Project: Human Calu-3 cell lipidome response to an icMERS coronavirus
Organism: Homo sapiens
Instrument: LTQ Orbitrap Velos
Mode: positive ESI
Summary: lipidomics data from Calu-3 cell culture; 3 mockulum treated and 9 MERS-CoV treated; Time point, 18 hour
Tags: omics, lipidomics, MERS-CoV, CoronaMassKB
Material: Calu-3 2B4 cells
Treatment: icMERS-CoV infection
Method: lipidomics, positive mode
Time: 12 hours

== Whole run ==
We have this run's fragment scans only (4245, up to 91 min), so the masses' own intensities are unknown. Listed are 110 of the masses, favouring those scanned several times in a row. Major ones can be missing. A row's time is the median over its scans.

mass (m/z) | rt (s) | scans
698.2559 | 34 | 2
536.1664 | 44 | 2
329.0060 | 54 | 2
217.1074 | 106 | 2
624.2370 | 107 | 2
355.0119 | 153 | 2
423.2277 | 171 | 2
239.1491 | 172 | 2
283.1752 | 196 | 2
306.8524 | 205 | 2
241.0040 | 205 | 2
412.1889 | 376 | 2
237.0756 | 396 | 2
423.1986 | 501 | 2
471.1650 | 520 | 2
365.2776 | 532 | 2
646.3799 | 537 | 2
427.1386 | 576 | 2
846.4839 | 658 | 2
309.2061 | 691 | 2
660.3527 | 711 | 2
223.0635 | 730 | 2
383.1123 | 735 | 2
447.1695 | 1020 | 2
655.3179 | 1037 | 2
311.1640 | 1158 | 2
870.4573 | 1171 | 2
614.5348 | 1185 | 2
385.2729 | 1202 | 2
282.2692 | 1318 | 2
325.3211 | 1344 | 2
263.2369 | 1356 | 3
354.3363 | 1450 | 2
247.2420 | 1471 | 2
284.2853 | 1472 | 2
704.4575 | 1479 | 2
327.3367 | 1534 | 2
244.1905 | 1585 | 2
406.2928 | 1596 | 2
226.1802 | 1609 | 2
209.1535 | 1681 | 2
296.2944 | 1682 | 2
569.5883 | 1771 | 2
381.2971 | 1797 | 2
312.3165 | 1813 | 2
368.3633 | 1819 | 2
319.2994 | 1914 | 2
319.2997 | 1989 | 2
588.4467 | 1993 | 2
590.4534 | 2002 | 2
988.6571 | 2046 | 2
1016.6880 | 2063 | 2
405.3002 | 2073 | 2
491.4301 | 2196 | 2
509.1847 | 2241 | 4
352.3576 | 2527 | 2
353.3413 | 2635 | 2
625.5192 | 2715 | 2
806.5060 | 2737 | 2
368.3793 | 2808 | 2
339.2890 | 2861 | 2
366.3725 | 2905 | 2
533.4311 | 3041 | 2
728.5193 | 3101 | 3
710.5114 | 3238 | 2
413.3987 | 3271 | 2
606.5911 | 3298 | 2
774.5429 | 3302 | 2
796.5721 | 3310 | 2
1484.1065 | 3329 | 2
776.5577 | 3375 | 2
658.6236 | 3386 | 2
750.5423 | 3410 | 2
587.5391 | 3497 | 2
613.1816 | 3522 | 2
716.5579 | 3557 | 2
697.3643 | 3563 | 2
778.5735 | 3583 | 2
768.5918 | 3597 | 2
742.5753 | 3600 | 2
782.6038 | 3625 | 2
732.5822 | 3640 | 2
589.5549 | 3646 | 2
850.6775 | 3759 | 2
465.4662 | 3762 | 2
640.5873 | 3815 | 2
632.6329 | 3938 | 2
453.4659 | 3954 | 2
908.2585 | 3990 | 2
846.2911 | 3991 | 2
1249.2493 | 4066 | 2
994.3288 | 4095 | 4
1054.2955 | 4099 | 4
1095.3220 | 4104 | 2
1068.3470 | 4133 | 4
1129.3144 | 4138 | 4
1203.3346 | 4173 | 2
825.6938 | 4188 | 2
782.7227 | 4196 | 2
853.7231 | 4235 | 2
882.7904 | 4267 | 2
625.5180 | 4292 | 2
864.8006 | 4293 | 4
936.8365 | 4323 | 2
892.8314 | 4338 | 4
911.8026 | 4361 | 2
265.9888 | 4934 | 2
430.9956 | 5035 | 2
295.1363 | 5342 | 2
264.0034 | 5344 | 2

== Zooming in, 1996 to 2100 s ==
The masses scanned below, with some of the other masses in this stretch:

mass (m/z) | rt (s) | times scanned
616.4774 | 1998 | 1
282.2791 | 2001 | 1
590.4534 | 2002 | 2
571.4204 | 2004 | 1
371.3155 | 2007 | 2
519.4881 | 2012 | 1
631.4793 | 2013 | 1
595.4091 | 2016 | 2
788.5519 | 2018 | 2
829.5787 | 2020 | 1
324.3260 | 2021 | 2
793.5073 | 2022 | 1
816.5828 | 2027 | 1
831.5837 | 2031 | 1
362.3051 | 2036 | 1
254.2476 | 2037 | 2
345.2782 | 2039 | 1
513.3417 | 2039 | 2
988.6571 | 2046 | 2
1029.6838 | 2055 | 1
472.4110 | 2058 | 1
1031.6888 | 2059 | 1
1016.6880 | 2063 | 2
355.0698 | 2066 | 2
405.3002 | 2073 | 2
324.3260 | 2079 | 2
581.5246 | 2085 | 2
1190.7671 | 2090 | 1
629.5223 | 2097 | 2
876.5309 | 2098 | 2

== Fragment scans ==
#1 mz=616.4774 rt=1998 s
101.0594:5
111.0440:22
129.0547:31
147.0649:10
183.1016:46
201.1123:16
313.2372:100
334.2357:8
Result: Likely formula C34H62O8 ([M+NH4]+, ion C34H66NO8+). (p = 0.84).
Peak assignments:
  313.2372 C18H33O4+
  201.1123 C10H17O4+
  183.1016 C10H15O3+
  147.0649 C6H11O4+
  129.0547 C6H9O3+
  111.0440 C6H7O2+
  101.0594 C5H9O2+

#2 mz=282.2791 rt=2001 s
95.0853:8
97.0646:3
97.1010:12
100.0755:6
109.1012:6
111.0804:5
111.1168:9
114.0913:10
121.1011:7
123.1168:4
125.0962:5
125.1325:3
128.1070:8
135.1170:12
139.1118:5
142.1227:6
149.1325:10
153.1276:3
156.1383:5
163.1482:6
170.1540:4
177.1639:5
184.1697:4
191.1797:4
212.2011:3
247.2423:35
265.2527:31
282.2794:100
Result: C18H35NO, seen as [M+H]+: FA 18:1 amide. Class: fatty acid amide.
Peak assignments:
  282.2794 C18H36NO+ precursor
  265.2527 C18H33O+ loss of NH3
  247.2423 C18H31+ loss of H2O + NH3
  212.2011 C13H26NO+ loss of C5H10
  184.1697 C11H22NO+ loss of C7H14
  170.1540 C10H20NO+
  156.1383 C9H18NO+
  153.1276 C10H17O+
  149.1325 C11H17+
  142.1227 C8H16NO+
  139.1118 C9H15O+
  135.1170 C10H15+
  128.1070 C7H14NO+
  125.1325 C9H17+
  125.0962 C8H13O+
  123.1168 C9H15+
  121.1011 C9H13+
  114.0913 C6H12NO+
  111.1168 C8H15+
  111.0804 C7H11O+
  109.1012 C8H13+
  100.0755 C5H10NO+
  97.1010 C7H13+
  97.0646 C6H9O+
  95.0853 C7H11+

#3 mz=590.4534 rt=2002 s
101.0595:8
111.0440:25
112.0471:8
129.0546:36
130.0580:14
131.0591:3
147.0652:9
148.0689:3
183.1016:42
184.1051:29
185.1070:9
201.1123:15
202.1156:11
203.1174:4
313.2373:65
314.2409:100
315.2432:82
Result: Small ions: 129.0546 C6H9O3+, 111.0440 C6H7O2+, 101.0595 C5H9O2+.

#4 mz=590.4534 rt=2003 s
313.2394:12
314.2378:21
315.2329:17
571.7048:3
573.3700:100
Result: Ion formula probably C32H62NO8+. What was isolated is the M+2 isotope of that ion.

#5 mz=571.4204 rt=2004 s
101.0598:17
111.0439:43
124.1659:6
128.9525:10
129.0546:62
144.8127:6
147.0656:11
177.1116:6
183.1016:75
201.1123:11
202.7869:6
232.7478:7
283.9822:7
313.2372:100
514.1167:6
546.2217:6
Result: Ion formula probably C32H59O8+. Another ion of the same compound would help confirm this. (p = 0.55).
Peak assignments:
  313.2372 C18H33O4+
  201.1123 C10H17O4+
  183.1016 C10H15O3+
  147.0656 C6H11O4+
  129.0546 C6H9O3+
  111.0439 C6H7O2+
  101.0598 C5H9O2+

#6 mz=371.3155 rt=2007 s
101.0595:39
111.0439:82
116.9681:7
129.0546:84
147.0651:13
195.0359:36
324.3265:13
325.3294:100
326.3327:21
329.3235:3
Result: Composition C22H43O4+; not identified further. This scan alone may not settle the call. (p = 0.97).
Peak assignments:
  147.0651 C6H11O4+
  129.0546 C6H9O3+
  111.0439 C6H7O2+
  101.0595 C5H9O2+

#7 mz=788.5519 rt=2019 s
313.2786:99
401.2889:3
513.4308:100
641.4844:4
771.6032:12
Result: Ion formula probably C42H78NO12+. This scan alone may not settle the call. Much of the strong signal is not assigned to this ion.

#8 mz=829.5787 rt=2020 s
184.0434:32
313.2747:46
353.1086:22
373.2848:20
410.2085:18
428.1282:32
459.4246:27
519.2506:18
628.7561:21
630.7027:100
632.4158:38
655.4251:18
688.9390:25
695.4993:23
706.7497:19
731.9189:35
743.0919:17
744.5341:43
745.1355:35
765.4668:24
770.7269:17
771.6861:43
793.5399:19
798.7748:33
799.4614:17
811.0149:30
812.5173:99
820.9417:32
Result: Ion formula probably C44H81N2O12+. Another ion of the same compound would help confirm this.

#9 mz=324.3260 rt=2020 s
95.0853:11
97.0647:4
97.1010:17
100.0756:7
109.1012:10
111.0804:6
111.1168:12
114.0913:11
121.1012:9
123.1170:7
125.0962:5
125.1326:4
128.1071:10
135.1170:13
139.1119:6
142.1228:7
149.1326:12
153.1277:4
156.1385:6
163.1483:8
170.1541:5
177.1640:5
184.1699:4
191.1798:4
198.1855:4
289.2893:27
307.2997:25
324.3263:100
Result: Likely formula C21H41NO ([M+H]+, ion C21H42NO+). (p = 0.94). Class: Fatty Acyls.
Peak assignments:
  324.3263 C21H42NO+ precursor
  307.2997 C21H39O+ loss of NH3
  289.2893 C21H37+ loss of H2O + NH3
  198.1855 C12H24NO+
  184.1699 C11H22NO+
  177.1640 C13H21+
  170.1541 C10H20NO+
  163.1483 C12H19+
  156.1385 C9H18NO+
  153.1277 C10H17O+
  149.1326 C11H17+
  142.1228 C8H16NO+
  139.1119 C9H15O+
  135.1170 C10H15+
  128.1071 C7H14NO+
  125.1326 C9H17+
  125.0962 C8H13O+
  123.1170 C9H15+
  121.1012 C9H13+
  114.0913 C6H12NO+
  111.1168 C8H15+
  111.0804 C7H11O+
  109.1012 C8H13+
  100.0756 C5H10NO+
  97.1010 C7H13+
  97.0647 C6H9O+
  95.0853 C7H11+

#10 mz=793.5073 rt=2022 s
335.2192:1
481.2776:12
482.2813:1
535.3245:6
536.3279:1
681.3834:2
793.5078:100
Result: Likely formula C42H74O12 ([M+Na]+, ion C42H74NaO12+). (p = 0.77).
Peak assignments:
  793.5078 C42H74NaO12+ precursor
  681.3834 C34H58NaO12+
  481.2776 C24H42NaO8+
  335.2192 C18H32NaO4+
Structure candidates for C42H74O12 [M+Na]+, most likely first:
  CCCCC(CC)COC(=O)CCCCC(=O)OCC(C)COC(=O)CCCCC(=O)OCC(C)COC(=O)CCCCC(=O)OCC(CC)CCCC (in silico): 10%
  other: 90%

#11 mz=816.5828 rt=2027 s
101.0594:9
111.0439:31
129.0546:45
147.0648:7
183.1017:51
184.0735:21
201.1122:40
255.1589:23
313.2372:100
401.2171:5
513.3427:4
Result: Small ions: 129.0546 C6H9O3+, 111.0439 C6H7O2+.

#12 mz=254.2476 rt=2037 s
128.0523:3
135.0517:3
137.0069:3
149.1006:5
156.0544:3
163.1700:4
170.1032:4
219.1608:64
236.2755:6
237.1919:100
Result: Composition C16H32NO+; not identified further. This scan alone may not settle the call. Much of the strong signal is not assigned to this ion.

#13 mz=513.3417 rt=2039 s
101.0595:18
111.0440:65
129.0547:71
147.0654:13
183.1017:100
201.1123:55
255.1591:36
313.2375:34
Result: Tentatively 1,8,17,24-tetraoxacyclodotriacontane-2,7,18,23-tetrone, O=C1CCCCC(=O)OCCCCCCCCOC(=O)CCCCC(=O)OCCCCCCCCO1 or a related isomer (C28H48O8, [M+H]+). (p = 0.51).
Peak assignments:
  313.2375 C18H33O4+
  255.1591 C14H23O4+
  201.1123 C10H17O4+
  183.1017 C10H15O3+
  147.0654 C6H11O4+
  129.0547 C6H9O3+
  111.0440 C6H7O2+
  101.0595 C5H9O2+
Structure candidates for C28H48O8 [M+H]+, most likely first:
  1,8,17,24-tetraoxacyclodotriacontane-2,7,18,23-tetrone, O=C1CCCCC(=O)OCCCCCCCCOC(=O)CCCCC(=O)OCCCCCCCCO1: 10%
  other: 90%

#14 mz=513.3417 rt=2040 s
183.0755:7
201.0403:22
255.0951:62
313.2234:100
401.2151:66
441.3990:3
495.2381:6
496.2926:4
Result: Ion formula probably C28H49O8+. This scan alone may not settle the call.

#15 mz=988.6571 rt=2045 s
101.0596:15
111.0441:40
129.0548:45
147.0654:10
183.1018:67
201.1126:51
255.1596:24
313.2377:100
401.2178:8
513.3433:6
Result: Ion formula probably C52H94NO16+. (p = 0.64).
Peak assignments:
  513.3433 C28H49O8+
  401.2178 C20H33O8+
  313.2377 C18H33O4+
  255.1596 C14H23O4+
  201.1126 C10H17O4+
  183.1018 C10H15O3+
  147.0654 C6H11O4+
  129.0548 C6H9O3+
  111.0441 C6H7O2+
  101.0596 C5H9O2+

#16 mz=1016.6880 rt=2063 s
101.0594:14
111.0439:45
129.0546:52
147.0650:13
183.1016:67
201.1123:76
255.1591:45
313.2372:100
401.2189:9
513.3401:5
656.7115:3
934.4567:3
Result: Small ions: 129.0546 C6H9O3+, 111.0439 C6H7O2+.

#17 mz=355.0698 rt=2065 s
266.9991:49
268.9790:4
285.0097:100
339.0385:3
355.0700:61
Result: Reads as siloxane background ion. (p = 0.95)

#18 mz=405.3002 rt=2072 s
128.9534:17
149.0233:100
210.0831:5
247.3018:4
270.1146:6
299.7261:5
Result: Ion formula probably C25H41O4+. (p = 0.73). Class: Benzene and substituted derivatives. This scan alone may not settle the call.
Peak assignments:
  149.0233 C8H5O3+

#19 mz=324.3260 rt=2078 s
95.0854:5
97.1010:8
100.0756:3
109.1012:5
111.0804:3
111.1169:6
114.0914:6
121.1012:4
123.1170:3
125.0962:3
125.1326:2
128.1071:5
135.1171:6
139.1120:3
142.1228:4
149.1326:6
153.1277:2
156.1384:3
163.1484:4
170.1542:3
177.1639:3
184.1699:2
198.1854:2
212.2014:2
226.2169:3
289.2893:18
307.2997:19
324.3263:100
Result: Likely formula C21H41NO ([M+H]+, ion C21H42NO+). (p = 0.94). Class: Fatty Acyls.
Peak assignments:
  324.3263 C21H42NO+ precursor
  307.2997 C21H39O+ loss of NH3
  289.2893 C21H37+ loss of H2O + NH3
  226.2169 C14H28NO+ loss of C7H14
  212.2014 C13H26NO+
  198.1854 C12H24NO+
  184.1699 C11H22NO+
  177.1639 C13H21+
  170.1542 C10H20NO+
  163.1484 C12H19+
  156.1384 C9H18NO+
  153.1277 C10H17O+
  149.1326 C11H17+
  142.1228 C8H16NO+
  139.1120 C9H15O+
  135.1171 C10H15+
  128.1071 C7H14NO+
  125.1326 C9H17+
  125.0962 C8H13O+
  123.1170 C9H15+
  121.1012 C9H13+
  114.0914 C6H12NO+
  111.1169 C8H15+
  111.0804 C7H11O+
  109.1012 C8H13+
  100.0756 C5H10NO+
  97.1010 C7H13+
  95.0854 C7H11+

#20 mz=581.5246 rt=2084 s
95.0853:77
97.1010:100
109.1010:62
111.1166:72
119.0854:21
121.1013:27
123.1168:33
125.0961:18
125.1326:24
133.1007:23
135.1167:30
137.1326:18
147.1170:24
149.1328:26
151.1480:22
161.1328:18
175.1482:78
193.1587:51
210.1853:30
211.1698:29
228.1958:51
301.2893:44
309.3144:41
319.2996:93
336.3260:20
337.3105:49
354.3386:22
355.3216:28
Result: Ranked ion formulas (unconfirmed): C35H69N2O4+ 0.79. If C35H69N2O4+: fragments: 355.3216 C22H43O3+, 337.3105 C22H41O2+, 336.3260 C22H42NO+, 319.2996 C22H39O+, 309.3144 C21H41O+, 301.2893 C22H37+, 228.1958 C13H26NO2+, 211.1698 C13H23O2+, 210.1853 C13H24NO+, 193.1587 C13H21O+, 175.1482 C13H19+, 161.1328 C12H17+, 151.1480 C11H19+, 149.1328 C11H17+, 147.1170 C11H15+, 137.1326 C10H17+, 135.1167 C10H15+, 133.1007 C10H13+, 125.1326 C9H17+, 125.0961 C8H13O+, 123.1168 C9H15+, 121.1013 C9H13+, 119.0854 C9H11+, 111.1166 C8H15+, 109.1010 C8H13+, 97.1010 C7H13+, 95.0853 C7H11+.

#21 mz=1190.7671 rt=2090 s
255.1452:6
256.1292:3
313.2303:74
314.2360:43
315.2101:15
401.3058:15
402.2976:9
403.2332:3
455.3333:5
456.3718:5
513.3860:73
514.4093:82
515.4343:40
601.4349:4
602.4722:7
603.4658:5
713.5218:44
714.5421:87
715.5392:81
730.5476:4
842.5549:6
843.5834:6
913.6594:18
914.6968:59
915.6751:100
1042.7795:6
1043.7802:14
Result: Ion formula probably C63H106N5O16+. What was isolated is the M+2 isotope of that ion. (p = 0.62)

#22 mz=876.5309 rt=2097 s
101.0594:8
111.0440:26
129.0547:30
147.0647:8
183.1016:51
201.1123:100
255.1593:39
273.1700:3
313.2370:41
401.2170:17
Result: Small ions: 129.0547 C6H9O3+, 111.0440 C6H7O2+.

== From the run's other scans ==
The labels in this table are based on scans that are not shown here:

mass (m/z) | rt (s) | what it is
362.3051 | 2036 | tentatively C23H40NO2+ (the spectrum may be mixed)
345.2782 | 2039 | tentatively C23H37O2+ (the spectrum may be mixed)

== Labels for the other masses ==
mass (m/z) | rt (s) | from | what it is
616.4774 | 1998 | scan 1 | probably C34H62O8 [M+NH4]+
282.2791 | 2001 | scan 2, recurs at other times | putatively FA 18:1 amide, C18H35NO [M+H]+, usually a lab contaminant (perhaps background, or a peak's tail)
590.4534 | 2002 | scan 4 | perhaps an isotope peak of C32H62NO8+
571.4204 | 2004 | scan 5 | tentatively C32H59O8+
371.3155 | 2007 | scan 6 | probably C22H43O4+
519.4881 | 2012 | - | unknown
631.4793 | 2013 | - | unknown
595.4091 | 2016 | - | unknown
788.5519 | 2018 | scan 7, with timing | probably [M+NH4]+ of the molecule that gives 793.5073 (C42H74O12)
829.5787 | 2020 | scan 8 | tentatively C44H81N2O12+
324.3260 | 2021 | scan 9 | probably C21H41NO [M+H]+
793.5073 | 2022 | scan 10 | probably C42H74O12 [M+Na]+
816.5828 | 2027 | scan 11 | unknown
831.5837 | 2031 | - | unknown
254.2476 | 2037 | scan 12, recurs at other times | probably C16H32NO+ (the spectrum may be mixed) (perhaps background, or a peak's tail)
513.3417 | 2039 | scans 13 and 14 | tentatively 1,8,17,24-tetraoxacyclodotriacontane-2,7,18,23-tetrone or an isomer, C28H48O8 [M+H]+
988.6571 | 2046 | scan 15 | tentatively C52H94NO16+
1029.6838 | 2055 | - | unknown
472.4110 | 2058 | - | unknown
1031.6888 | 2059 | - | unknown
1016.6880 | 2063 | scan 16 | unknown
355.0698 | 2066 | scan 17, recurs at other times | probably a siloxane background ion (perhaps background, or a peak's tail)
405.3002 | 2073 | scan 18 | tentatively C25H41O4+
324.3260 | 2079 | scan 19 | probably C21H41NO [M+H]+
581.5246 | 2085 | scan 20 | unknown
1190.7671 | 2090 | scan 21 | perhaps an isotope peak of C63H106N5O16+
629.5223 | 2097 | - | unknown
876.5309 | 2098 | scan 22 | unknown

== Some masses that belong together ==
- At 2022 s, 2 masses probably come from one molecule, C42H74O12: 793.5073 [M+Na]+ and 788.5519 [M+NH4]+.